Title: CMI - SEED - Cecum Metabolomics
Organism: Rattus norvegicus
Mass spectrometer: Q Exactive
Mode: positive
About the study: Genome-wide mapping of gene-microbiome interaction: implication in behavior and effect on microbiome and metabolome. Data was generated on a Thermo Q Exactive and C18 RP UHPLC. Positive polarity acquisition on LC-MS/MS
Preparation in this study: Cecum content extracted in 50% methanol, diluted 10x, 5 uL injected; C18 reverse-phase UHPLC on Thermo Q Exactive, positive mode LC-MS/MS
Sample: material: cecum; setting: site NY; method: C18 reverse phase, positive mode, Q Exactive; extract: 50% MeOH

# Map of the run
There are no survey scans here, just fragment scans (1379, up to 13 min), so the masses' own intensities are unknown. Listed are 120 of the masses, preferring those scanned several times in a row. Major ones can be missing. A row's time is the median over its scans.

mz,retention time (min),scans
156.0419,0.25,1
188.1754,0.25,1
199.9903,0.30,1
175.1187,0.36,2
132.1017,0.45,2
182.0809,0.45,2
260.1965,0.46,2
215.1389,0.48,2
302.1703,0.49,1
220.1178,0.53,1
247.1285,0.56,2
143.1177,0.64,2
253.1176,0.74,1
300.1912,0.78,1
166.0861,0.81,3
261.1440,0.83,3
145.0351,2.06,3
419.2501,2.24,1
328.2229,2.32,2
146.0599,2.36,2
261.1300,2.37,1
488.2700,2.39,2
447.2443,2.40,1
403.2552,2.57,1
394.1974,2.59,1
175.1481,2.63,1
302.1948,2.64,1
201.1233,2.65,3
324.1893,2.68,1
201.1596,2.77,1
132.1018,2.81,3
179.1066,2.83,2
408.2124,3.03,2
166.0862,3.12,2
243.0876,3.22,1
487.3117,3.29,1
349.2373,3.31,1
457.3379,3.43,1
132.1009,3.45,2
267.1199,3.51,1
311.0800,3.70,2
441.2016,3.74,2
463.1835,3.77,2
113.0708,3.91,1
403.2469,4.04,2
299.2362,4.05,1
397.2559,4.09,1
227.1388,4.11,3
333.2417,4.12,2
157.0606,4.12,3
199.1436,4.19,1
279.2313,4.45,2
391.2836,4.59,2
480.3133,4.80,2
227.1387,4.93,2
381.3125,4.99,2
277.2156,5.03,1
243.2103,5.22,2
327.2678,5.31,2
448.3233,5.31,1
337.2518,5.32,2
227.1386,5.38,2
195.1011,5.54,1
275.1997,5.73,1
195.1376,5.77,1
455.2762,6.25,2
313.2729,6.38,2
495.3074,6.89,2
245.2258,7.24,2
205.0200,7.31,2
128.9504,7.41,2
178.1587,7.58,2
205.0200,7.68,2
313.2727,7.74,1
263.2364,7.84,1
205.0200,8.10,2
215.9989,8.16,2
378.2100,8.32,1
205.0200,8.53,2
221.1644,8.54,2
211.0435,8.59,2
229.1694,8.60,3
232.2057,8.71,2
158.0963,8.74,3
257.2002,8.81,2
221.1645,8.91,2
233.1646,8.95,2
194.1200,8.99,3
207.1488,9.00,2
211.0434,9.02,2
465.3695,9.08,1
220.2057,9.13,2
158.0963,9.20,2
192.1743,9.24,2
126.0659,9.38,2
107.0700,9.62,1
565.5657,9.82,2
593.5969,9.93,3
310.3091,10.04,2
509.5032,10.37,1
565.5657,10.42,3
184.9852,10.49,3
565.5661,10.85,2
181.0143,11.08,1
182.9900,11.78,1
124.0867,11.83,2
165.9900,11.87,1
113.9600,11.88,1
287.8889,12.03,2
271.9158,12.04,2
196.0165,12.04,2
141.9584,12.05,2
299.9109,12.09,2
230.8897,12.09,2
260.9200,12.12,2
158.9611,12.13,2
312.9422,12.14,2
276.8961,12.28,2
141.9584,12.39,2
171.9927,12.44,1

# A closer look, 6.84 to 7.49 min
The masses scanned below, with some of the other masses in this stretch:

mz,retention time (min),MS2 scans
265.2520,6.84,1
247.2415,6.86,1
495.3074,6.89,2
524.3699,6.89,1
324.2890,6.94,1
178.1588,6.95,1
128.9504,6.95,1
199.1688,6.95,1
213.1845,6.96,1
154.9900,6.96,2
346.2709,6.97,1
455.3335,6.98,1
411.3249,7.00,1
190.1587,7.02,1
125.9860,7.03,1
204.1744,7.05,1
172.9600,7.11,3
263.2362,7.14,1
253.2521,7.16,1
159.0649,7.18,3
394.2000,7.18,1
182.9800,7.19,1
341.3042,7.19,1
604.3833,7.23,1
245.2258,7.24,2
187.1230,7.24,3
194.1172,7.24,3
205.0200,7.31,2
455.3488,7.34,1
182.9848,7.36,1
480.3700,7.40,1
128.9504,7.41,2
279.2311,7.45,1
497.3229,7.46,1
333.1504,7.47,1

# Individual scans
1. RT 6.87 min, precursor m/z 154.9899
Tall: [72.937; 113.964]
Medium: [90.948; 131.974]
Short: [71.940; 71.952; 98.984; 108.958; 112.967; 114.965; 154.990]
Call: Reads as inorganic or metal-containing ion. Confidence 0.80.

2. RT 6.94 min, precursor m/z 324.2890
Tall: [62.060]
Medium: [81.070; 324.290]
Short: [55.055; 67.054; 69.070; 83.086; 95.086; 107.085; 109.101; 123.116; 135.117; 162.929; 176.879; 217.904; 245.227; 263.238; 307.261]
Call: Peaks explained: 109.101 C8H13+, 95.086 C7H11+, 81.070 C6H9+, 69.070 C5H9+, 67.054 C5H7+, 62.060 C2H8NO+. Lipid NAE 18:2 (C20H37NO2, [M+H]+); chains and positions are not fixed. Confidence 0.98.

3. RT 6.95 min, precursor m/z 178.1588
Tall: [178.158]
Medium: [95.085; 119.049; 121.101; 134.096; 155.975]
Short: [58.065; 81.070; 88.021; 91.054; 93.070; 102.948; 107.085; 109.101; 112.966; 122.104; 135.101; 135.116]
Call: Fragment formulas: 134.096 C9H12N+, 121.101 C9H13+, 95.085 C7H11+. Ion formula probably C12H20N+. Confidence 0.75.

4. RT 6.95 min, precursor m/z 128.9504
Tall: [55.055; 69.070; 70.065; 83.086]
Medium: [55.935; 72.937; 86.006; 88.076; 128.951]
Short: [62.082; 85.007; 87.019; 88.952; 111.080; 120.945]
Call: Likely iron adduct ion: FeC2H3NO2+. This scan alone may not settle the call. Confidence 0.95.

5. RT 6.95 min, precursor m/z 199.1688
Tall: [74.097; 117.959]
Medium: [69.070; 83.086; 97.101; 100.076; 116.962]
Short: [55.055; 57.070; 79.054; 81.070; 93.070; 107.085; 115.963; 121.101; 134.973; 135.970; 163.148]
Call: Fragments: 83.086 C6H11+, 69.070 C5H9+. C12H23O2+; most likely C12H22O2 as [M+H]+. No structure assigned. Some main peaks are unassigned, so the spectrum may be mixed.

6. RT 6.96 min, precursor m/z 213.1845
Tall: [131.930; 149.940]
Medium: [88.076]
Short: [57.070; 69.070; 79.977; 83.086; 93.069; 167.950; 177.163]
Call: Reads as inorganic or metal-containing ion. Confidence 0.80.

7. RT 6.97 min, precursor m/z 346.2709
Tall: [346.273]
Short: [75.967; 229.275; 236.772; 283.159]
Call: Comes out with scan 2, and the two masses fit one molecule, C20H37NO2, as [M+H]+ there and [M+Na]+ here. The ion is then C20H37NNaO2+.

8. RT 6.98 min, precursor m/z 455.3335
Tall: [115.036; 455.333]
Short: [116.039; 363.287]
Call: Fragments: 363.287 C21H40NaO3+, 115.036 C3H8NaO3+. C24H48NaO6+; most likely C24H48O6 as [M+Na]+. No structure assigned. Confidence 1.00. Likely class: Fatty Acyls.

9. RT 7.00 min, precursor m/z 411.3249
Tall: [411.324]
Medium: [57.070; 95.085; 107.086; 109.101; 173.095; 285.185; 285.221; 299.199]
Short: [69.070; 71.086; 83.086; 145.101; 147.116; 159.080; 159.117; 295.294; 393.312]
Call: Composition C28H43O2+; not identified further. Confidence 0.95.

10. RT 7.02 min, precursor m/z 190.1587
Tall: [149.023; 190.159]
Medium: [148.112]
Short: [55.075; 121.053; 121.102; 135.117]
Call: Precursor loses C3H6 to 148.112. Composition C13H20N+; not identified further. This scan alone may not settle the call.

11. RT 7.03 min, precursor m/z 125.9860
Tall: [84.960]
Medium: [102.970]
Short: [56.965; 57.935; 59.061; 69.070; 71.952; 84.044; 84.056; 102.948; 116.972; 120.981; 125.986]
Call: Likely calcium adduct ion: CaC3H4NO2+. Confidence 0.65.

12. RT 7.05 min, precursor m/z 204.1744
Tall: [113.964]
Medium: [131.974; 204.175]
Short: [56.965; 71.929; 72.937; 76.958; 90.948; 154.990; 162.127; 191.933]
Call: Ion formula probably C14H22N+. Another ion of the same compound would help confirm this. Some main peaks are unassigned, so the spectrum may be mixed.

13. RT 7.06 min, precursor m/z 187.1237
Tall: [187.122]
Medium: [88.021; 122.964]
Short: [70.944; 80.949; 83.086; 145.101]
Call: Small ions: 145.101 C11H13+, 83.086 C6H11+. Formula: undetermined. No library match.

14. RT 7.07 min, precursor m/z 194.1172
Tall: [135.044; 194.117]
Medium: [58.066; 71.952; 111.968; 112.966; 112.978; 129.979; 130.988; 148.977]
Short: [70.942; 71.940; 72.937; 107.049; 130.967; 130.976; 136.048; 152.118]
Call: Precursor loses C3H9N to 135.044. Peaks explained: 135.044 C8H7O2+, 107.049 C7H7O+, 58.066 C3H8N+. C11H16NO2+; most likely C11H16NO2 as [M]+. No structure assigned.

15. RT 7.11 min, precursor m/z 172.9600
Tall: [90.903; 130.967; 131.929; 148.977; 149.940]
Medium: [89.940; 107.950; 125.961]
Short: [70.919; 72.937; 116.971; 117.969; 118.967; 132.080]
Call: Reads as inorganic or metal-containing ion. Confidence 0.80.

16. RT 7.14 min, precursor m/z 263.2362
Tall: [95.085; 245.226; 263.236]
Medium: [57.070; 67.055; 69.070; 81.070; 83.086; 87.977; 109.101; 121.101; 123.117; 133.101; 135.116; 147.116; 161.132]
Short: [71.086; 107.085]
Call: Precursor loses H2O to 245.226. Assigned ions: 245.226 C18H29+, 95.085 C7H11+, 81.070 C6H9+. Composition C18H31O+; not identified further. Confidence 1.00. Likely class: Fatty Acyls.

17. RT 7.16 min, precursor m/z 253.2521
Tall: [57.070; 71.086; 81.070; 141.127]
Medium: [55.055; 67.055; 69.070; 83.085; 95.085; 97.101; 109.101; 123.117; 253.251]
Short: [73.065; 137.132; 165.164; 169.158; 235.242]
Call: Peaks explained: 81.070 C6H9+, 71.086 C5H11+, 57.070 C4H9+. Composition C17H33O+; not identified further. Confidence 1.00. Likely class: Fatty Acyls.

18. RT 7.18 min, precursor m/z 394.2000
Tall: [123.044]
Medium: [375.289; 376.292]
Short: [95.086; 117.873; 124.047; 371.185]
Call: Small ions: 123.044 C7H7O2+, 95.086 C7H11+. Formula: undetermined. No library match.

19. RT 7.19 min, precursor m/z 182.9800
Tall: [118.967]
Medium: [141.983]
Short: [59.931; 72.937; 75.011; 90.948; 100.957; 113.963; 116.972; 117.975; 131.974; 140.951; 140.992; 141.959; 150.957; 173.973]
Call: Reads as inorganic or metal-containing ion. Confidence 0.80.

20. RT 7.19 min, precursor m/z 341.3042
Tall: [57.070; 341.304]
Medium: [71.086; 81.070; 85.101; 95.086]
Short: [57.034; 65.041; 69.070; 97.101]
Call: Peaks explained: 97.101 C7H13+, 95.086 C7H11+, 85.101 C6H13+, 81.070 C6H9+, 71.086 C5H11+, 57.070 C4H9+. Composition C21H41O3+; not identified further. Confidence 1.00. Likely class: Glycerolipids.

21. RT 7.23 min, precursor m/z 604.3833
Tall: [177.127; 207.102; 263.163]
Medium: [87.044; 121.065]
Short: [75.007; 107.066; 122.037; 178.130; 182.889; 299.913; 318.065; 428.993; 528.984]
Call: Assigned product ions: 263.163 C16H23O3+, 207.102 C12H15O3+, 177.127 C12H17O+, 87.044 C4H7O2+. Likely Cc1cc(CCC(=O)OCCOCCOCCOC(=O)CCc2cc(C)c(O)c(C(C)(C)C)c2)cc(C(C)(C)C)c1O (C34H50O8, [M+NH4]+). Confidence 0.83. Likely class: Benzene and substituted derivatives.
Candidates for C34H50O8 [M+NH4]+, with the chance of each:
Cc1cc(CCC(=O)OCCOCCOCCOC(=O)CCc2cc(C)c(O)c(C(C)(C)C)c2)cc(C(C)(C)C)c1O: 83%
not listed: 17%

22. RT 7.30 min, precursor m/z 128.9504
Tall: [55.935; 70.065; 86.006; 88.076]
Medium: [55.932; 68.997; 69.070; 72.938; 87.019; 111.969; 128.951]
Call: Likely iron adduct ion: FeC2H3NO2+. This scan alone may not settle the call. Confidence 0.95.

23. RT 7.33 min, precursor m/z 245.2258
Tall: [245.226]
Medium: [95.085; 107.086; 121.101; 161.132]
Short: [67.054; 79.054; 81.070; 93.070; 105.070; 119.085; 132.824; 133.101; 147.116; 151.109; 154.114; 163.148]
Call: Fragment formulas: 161.132 C12H17+, 121.101 C9H13+, 107.086 C8H11+. Composition C18H29+; not identified further. Confidence 1.00.

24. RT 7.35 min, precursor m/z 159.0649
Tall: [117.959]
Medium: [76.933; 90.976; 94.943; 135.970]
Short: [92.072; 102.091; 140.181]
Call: Reads as inorganic or metal-containing ion. Confidence 0.80.

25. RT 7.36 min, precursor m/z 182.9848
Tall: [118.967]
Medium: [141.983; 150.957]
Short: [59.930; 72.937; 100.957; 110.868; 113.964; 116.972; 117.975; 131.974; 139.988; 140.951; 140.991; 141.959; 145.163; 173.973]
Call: Reads as inorganic or metal-containing ion. Confidence 0.80.

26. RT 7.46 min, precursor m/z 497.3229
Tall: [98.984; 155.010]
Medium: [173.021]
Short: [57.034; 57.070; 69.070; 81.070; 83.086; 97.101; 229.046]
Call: Assigned ions: 173.021 C3H10O6P+, 155.010 C3H8O5P+, 98.984 H4O4P+. Lipid LPG O-18:1 (C24H49O8P, [M+H]+); chains and positions are not fixed. Confidence 0.95.

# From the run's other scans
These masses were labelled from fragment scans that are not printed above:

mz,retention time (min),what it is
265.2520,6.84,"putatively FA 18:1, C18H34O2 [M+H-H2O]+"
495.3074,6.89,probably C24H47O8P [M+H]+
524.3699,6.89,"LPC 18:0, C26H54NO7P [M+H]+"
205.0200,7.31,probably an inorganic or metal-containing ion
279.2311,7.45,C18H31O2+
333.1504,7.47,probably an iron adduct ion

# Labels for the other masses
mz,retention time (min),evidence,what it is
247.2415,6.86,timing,probably [M+H-2H2O]+ of the molecule that gives 265.2520 (putatively FA 18:1)
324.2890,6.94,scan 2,"NAE 18:2, C20H37NO2 [M+H]+"
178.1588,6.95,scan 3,tentatively C12H20N+
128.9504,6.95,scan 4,probably an iron adduct ion
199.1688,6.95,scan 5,probably C12H22O2 [M+H]+ (the spectrum may be mixed)
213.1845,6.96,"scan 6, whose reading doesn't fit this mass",not assigned
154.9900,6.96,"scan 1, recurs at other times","probably an inorganic or metal-containing ion (perhaps background, or a peak's tail)"
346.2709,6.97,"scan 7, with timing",probably [M+Na]+ of the molecule that gives 324.2890 (NAE 18:2)
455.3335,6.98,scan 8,probably C24H48O6 [M+Na]+
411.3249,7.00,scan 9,C28H43O2+
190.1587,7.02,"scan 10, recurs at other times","probably C13H20N+ (perhaps background, or a peak's tail)"
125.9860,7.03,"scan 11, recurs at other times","probably a calcium adduct ion (perhaps background, or a peak's tail)"
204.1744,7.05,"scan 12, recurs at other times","tentatively C14H22N+ (the spectrum may be mixed) (perhaps background, or a peak's tail)"
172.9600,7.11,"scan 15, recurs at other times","probably an inorganic or metal-containing ion (perhaps background, or a peak's tail)"
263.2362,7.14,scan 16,C18H31O+
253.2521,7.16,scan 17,C17H33O+
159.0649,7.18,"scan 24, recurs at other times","probably an inorganic or metal-containing ion (perhaps background, or a peak's tail)"
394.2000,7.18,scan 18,not assigned
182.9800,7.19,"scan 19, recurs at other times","probably an inorganic or metal-containing ion (perhaps background, or a peak's tail)"
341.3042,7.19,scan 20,C21H41O3+
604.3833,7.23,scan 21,"likely Cc1cc(CCC(=O)OCCOCCOCCOC(=O)CCc2cc(C)c(O)c(C(C)(C)C)c2)cc(C(C)(C)C)c1O, C34H50O8 [M+NH4]+, usually a lab contaminant"
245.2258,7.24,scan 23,C18H29+
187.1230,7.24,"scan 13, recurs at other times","not assigned (perhaps background, or a peak's tail)"
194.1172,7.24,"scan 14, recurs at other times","probably C11H16NO2 [M]+ (perhaps background, or a peak's tail)"
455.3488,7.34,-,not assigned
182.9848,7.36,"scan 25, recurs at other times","probably an inorganic or metal-containing ion (perhaps background, or a peak's tail)"
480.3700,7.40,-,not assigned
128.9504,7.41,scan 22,probably an iron adduct ion
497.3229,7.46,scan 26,"LPG O-18:1, C24H49O8P [M+H]+"

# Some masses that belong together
- At 6.84 min, 2 masses probably come from one molecule, putatively FA 18:1 (C18H34O2): 265.2520 [M+H-H2O]+ and 247.2415 [M+H-2H2O]+.
- At 6.94 min, 2 masses probably come from one molecule, NAE 18:2 (C20H37NO2): 324.2890 [M+H]+ and 346.2709 [M+Na]+.